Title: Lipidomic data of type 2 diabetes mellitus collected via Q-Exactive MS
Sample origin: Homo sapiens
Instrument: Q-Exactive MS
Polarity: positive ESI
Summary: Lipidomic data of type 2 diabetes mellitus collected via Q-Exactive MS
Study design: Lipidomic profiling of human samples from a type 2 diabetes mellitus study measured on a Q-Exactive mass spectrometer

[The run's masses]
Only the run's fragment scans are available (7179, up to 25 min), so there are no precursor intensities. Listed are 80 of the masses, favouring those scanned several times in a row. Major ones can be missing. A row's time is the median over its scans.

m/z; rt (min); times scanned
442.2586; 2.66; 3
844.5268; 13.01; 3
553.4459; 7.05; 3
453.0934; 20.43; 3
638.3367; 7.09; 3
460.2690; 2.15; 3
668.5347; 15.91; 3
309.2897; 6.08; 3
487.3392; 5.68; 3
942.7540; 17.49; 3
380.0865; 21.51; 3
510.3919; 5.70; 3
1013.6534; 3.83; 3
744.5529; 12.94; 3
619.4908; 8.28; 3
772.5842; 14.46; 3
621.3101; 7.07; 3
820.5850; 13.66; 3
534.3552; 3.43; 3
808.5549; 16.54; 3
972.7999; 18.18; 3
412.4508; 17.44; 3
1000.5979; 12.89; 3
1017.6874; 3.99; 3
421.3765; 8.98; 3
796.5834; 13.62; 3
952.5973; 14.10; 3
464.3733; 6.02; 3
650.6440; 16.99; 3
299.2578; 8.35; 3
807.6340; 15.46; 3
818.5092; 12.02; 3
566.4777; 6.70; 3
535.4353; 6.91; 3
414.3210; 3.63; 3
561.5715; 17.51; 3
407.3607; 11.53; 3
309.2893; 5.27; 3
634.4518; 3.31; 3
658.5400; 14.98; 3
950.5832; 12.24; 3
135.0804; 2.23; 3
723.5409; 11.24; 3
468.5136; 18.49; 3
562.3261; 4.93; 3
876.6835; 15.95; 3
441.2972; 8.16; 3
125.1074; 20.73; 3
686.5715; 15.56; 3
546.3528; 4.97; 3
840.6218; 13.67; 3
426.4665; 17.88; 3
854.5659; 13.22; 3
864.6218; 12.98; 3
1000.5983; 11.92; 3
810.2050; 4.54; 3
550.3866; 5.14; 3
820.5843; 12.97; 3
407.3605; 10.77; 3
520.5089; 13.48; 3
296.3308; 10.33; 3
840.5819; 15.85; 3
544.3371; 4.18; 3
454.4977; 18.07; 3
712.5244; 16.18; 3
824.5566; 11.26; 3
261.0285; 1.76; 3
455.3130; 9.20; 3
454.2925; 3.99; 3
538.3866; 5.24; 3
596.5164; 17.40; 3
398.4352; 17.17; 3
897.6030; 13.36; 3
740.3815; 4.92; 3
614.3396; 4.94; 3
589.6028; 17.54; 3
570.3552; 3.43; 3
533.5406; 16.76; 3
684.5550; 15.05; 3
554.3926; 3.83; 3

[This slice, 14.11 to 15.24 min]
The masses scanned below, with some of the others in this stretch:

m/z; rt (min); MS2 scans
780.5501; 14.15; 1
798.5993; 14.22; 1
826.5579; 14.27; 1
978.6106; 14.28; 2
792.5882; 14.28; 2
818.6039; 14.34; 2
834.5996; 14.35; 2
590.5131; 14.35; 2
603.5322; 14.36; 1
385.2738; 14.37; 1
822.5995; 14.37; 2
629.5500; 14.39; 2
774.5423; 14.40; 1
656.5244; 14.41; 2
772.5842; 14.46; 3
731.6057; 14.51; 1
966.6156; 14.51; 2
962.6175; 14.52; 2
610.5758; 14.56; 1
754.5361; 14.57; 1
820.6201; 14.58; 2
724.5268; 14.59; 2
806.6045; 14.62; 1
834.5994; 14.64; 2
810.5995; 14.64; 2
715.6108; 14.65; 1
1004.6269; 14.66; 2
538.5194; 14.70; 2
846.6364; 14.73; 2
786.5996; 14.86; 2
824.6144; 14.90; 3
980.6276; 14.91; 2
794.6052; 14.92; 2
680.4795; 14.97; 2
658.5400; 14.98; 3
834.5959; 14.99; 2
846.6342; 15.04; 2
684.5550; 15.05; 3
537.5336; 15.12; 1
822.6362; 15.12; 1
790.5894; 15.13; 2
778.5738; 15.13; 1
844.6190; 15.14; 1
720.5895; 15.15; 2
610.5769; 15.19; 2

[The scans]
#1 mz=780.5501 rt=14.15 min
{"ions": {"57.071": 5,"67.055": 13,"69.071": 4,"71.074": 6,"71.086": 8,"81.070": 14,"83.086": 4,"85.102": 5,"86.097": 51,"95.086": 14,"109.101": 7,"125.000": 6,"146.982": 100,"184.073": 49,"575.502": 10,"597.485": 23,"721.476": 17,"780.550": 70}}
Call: Lipid PC 34:2 (C42H80NO8P, [M+Na]+); chains and positions are not fixed. Another ion of the same compound would help confirm this. Estimated probability 0.93.
Peaks: 780.550 C42H80NNaO8P+ precursor | 575.502 C35H68NaO4+ | 146.982 C2H5NaO4P+ | 109.101 C8H13+ | 95.086 C7H11+ | 86.097 C5H12N+ | 85.102 C6H13+ | 83.086 C6H11+ | 81.070 C6H9+ | 71.086 C5H11+ | 69.071 C5H9+ | 67.055 C5H7+ | 57.071 C4H9+

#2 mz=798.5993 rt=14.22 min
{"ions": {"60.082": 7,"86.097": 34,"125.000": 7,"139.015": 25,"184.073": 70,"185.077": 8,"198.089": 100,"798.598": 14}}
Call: Composition C45H85NO8P+; not identified further. Estimated probability 0.99. Likely class: Glycerophospholipids.
Peaks: 798.598 C45H85NO8P+ precursor | 198.089 C6H17NO4P+ | 184.073 C5H15NO4P+ | 139.015 C3H8O4P+ | 125.000 C2H6O4P+ | 86.097 C5H12N+ | 60.082 C3H10N+

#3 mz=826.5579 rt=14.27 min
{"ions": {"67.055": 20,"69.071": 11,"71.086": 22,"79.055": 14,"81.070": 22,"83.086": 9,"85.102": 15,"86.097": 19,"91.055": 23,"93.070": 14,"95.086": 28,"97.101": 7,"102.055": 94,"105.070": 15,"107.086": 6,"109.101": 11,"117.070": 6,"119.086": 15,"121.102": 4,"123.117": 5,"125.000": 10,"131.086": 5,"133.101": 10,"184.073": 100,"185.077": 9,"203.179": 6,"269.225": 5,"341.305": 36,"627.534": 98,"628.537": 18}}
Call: Ion C45H81NO10P+, likely [M+H]+ of C45H80NO10P; structure open. Estimated probability 0.92. Likely class: Glycerophospholipids.
Peaks: 203.179 C15H23+ | 184.073 C5H15NO4P+ | 133.101 C10H13+ | 131.086 C10H11+ | 125.000 C2H6O4P+ | 123.117 C9H15+ | 121.102 C9H13+ | 119.086 C9H11+ | 117.070 C9H9+ | 109.101 C8H13+ | 107.086 C8H11+ | 105.070 C8H9+ | 102.055 C4H8NO2+ | 97.101 C7H13+ | 95.086 C7H11+ | 93.070 C7H9+ | 91.055 C7H7+ | 86.097 C5H12N+ | 85.102 C6H13+ | 83.086 C6H11+ | 81.070 C6H9+ | 79.055 C6H7+ | 71.086 C5H11+ | 69.071 C5H9+ | 67.055 C5H7+

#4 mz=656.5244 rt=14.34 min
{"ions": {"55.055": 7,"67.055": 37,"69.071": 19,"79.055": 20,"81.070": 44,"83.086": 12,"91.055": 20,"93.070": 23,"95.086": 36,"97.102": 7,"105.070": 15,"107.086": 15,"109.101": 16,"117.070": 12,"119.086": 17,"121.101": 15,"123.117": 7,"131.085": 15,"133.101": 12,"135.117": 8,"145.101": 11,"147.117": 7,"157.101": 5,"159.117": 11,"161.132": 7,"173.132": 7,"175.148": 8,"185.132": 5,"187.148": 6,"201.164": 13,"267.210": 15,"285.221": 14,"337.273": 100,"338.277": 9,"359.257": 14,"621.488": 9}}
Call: Fragments are those of a diacylglycerol. Mass fits DG 18:2_20:5, C41H66O5, as [M+NH4]+.
Peaks: 621.488 C41H65O4+ loss of H2O + NH3 | 201.164 C15H21+ | 187.148 C14H19+ | 185.132 C14H17+ | 175.148 C13H19+ | 173.132 C13H17+ | 161.132 C12H17+ | 159.117 C12H15+ | 157.101 C12H13+ | 147.117 C11H15+ | 145.101 C11H13+ | 135.117 C10H15+ | 133.101 C10H13+ | 131.085 C10H11+ | 123.117 C9H15+ | 121.101 C9H13+ | 119.086 C9H11+ | 117.070 C9H9+ | 109.101 C8H13+ | 107.086 C8H11+ | 105.070 C8H9+ | 97.102 C7H13+ | 95.086 C7H11+ | 93.070 C7H9+ | 91.055 C7H7+ | 83.086 C6H11+ | 81.070 C6H9+ | 79.055 C6H7+ | 69.071 C5H9+ | 67.055 C5H7+ | 55.055 C4H7+

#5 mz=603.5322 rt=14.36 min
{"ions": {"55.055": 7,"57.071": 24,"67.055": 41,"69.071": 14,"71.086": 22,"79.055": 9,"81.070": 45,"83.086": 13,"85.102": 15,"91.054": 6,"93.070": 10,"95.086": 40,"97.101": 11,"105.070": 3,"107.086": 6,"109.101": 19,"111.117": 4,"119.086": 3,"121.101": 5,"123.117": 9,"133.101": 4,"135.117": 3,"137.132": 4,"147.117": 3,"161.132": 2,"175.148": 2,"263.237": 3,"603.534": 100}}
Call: Ion C39H71O4+, likely [M+H-H2O]+ of C39H72O5; structure open. Estimated probability 0.90. Likely class: Glycerolipids.
Peaks: 603.534 C39H71O4+ precursor | 263.237 C18H31O+ | 175.148 C13H19+ | 161.132 C12H17+ | 147.117 C11H15+ | 137.132 C10H17+ | 135.117 C10H15+ | 133.101 C10H13+ | 123.117 C9H15+ | 121.101 C9H13+ | 119.086 C9H11+ | 111.117 C8H15+ | 109.101 C8H13+ | 107.086 C8H11+ | 105.070 C8H9+ | 97.101 C7H13+ | 95.086 C7H11+ | 93.070 C7H9+ | 91.054 C7H7+ | 85.102 C6H13+ | 83.086 C6H11+ | 81.070 C6H9+ | 79.055 C6H7+ | 71.086 C5H11+ | 69.071 C5H9+ | 67.055 C5H7+ | 57.071 C4H9+ | 55.055 C4H7+

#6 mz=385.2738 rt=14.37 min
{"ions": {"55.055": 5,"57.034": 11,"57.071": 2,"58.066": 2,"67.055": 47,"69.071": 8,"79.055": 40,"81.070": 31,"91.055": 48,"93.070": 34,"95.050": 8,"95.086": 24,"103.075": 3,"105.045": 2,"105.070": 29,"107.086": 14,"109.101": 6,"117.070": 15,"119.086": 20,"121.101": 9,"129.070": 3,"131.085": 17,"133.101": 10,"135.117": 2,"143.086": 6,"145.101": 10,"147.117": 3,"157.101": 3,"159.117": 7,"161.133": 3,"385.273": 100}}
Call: Composition C25H37O3+; not identified further. Possibly formed in the source. Estimated probability 0.99.
Peaks: 385.273 C25H37O3+ precursor | 161.133 C12H17+ | 159.117 C12H15+ | 157.101 C12H13+ | 147.117 C11H15+ | 145.101 C11H13+ | 143.086 C11H11+ | 135.117 C10H15+ | 133.101 C10H13+ | 131.085 C10H11+ | 129.070 C10H9+ | 121.101 C9H13+ | 119.086 C9H11+ | 117.070 C9H9+ | 109.101 C8H13+ | 107.086 C8H11+ | 105.070 C8H9+ | 103.075 C5H11O2+ | 95.086 C7H11+ | 95.050 C6H7O+ | 93.070 C7H9+ | 91.055 C7H7+ | 81.070 C6H9+ | 79.055 C6H7+ | 69.071 C5H9+ | 67.055 C5H7+ | 57.071 C4H9+ | 57.034 C3H5O+ | 55.055 C4H7+

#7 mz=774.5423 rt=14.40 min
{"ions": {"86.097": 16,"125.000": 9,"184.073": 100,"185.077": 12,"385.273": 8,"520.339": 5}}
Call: Composition C45H77NO7P+; not identified further. Estimated probability 0.98. Likely class: Glycerophospholipids.
Peaks: 520.339 C26H51NO7P+ | 385.273 C18H42O6P+ | 184.073 C5H15NO4P+ | 125.000 C2H6O4P+ | 86.097 C5H12N+

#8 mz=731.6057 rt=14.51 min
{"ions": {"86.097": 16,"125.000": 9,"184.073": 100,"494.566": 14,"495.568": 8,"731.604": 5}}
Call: Lipid: SM 36:1;O2 (C41H83N2O6P, [M+H]+).
Peaks: 731.604 C41H84N2O6P+ precursor | 494.566 C34H72N+ | 184.073 C5H15NO4P+ | 125.000 C2H6O4P+ | 86.097 C5H12N+

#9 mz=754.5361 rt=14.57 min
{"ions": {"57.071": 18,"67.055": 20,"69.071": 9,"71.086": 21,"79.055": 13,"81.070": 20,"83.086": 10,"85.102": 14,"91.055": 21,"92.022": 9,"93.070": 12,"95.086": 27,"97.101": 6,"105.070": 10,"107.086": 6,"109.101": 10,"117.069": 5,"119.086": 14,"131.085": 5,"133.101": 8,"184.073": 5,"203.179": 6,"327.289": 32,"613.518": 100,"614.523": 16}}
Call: PE 37:4, C42H76NO8P, [M+H]+; phosphatidylethanolamine by its class-specific fragments.
Peaks: 203.179 C15H23+ | 133.101 C10H13+ | 119.086 C9H11+ | 117.069 C9H9+ | 109.101 C8H13+ | 107.086 C8H11+ | 105.070 C8H9+ | 97.101 C7H13+ | 95.086 C7H11+ | 93.070 C7H9+ | 91.055 C7H7+ | 85.102 C6H13+ | 83.086 C6H11+ | 81.070 C6H9+ | 79.055 C6H7+ | 71.086 C5H11+ | 69.071 C5H9+ | 67.055 C5H7+ | 57.071 C4H9+

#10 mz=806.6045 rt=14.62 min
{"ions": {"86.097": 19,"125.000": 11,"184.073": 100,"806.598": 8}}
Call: Composition C47H85NO7P+; not identified further. Estimated probability 0.99. Likely class: Glycerophospholipids.
Peaks: 184.073 C5H15NO4P+ | 125.000 C2H6O4P+ | 86.097 C5H12N+

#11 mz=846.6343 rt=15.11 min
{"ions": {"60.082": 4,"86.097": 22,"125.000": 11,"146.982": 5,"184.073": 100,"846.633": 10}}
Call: Ion C50H89NO7P+, likely [M+H]+ of C50H88NO7P; structure open. Estimated probability 0.88. Likely class: Glycerophospholipids. A better scan would help confirm this.
Peaks: 846.633 C50H89NO7P+ precursor | 184.073 C5H15NO4P+ | 125.000 C2H6O4P+ | 86.097 C5H12N+ | 60.082 C3H10N+

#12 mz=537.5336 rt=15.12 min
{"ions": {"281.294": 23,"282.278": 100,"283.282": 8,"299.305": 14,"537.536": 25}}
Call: Composition C34H69N2O2+; not identified further. A better scan would help confirm this.

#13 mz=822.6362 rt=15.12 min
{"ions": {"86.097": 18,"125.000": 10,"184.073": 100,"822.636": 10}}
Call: Lipid: PC O-40:5 (C48H88NO7P, [M+H]+).
Peaks: 822.636 C48H89NO7P+ precursor | 184.073 C5H15NO4P+ | 125.000 C2H6O4P+ | 86.097 C5H12N+

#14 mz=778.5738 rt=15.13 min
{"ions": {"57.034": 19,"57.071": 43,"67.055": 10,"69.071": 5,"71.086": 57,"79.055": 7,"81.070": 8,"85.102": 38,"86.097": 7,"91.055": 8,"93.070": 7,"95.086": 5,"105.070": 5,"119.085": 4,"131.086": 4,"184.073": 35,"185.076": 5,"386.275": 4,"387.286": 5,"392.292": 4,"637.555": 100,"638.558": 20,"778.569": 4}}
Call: Best ion formula, uncertain: C45H81NO7P+. Estimated probability 0.80. Likely class: Glycerophospholipids.
Peaks: 778.569 C45H81NO7P+ precursor | 392.292 C20H43NO4P+ | 184.073 C5H15NO4P+ | 131.086 C10H11+ | 119.085 C9H11+ | 105.070 C8H9+ | 95.086 C7H11+ | 93.070 C7H9+ | 91.055 C7H7+ | 86.097 C5H12N+ | 85.102 C6H13+ | 81.070 C6H9+ | 79.055 C6H7+ | 71.086 C5H11+ | 69.071 C5H9+ | 67.055 C5H7+ | 57.071 C4H9+ | 57.034 C3H5O+

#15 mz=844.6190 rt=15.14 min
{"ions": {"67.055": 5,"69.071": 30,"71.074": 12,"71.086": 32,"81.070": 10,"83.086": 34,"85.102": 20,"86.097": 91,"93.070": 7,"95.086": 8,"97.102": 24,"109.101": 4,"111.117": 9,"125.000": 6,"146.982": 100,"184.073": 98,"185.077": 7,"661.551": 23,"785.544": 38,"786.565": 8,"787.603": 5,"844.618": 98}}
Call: Elutes with scan 13, and together they fit one molecule, C48H88NO7P, as [M+H]+ there and [M+Na]+ here. From this scan alone: Small ions: 111.117 C8H15+, 97.102 C7H13+, 95.086 C7H11+, 93.070 C7H9+, 86.097 C5H12N+, 85.102 C6H13+, 83.086 C6H11+, 81.070 C6H9+, 71.086 C5H11+, 69.071 C5H9+, 67.055 C5H7+.

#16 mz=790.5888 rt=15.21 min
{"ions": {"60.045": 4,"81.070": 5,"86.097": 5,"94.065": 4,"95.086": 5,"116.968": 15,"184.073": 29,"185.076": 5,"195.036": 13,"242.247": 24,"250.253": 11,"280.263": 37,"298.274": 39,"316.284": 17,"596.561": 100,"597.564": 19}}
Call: Best ion formula, uncertain: C39H84NO14+. This spectrum alone may not be enough to confirm it.

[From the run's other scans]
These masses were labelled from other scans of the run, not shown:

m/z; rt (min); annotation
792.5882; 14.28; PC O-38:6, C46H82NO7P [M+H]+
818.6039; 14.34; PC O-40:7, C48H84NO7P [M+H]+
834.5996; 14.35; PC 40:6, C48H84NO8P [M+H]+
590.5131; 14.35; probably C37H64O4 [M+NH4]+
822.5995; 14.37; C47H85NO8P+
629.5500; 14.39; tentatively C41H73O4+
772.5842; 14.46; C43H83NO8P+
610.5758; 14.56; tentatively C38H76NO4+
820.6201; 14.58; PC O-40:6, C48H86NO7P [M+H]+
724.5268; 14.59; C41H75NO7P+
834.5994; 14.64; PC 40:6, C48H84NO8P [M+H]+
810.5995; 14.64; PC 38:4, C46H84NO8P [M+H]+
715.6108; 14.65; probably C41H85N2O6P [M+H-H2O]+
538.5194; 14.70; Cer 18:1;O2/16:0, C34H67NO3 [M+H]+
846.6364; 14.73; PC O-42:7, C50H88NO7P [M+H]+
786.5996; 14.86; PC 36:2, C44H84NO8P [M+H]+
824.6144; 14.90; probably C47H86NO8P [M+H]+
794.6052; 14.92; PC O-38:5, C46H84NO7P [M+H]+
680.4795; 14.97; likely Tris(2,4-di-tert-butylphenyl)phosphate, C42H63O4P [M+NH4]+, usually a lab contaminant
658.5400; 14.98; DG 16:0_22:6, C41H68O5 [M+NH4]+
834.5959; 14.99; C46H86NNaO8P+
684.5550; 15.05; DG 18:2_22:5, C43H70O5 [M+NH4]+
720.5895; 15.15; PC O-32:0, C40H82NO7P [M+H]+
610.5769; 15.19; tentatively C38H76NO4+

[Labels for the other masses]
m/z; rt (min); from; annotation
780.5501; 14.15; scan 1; likely PC 34:2, C42H80NO8P [M+Na]+
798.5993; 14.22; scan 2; C45H85NO8P+
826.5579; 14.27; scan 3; probably C45H80NO10P [M+H]+
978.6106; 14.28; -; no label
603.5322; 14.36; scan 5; probably C39H72O5 [M+H-H2O]+
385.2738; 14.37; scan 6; C25H37O3+
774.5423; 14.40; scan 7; C45H77NO7P+
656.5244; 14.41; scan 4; DG 18:2_20:5, C41H66O5 [M+NH4]+
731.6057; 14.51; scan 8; SM 36:1;O2, C41H83N2O6P [M+H]+
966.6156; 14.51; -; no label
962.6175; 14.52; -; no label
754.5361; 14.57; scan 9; PE 37:4, C42H76NO8P [M+H]+
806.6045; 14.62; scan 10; C47H85NO7P+
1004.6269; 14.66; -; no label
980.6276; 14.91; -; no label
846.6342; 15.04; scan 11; probably C50H88NO7P [M+H]+
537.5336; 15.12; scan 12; probably C34H69N2O2+
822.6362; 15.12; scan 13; PC O-40:5, C48H88NO7P [M+H]+
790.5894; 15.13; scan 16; tentatively C39H84NO14+
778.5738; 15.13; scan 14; tentatively C45H81NO7P+
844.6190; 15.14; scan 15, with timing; probably [M+Na]+ of the molecule that gives 822.6362 (PC O-40:5)

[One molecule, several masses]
- At 15.12 min, 2 masses probably come from one molecule, PC O-40:5 (C48H88NO7P): 822.6362 [M+H]+ and 844.6190 [M+Na]+.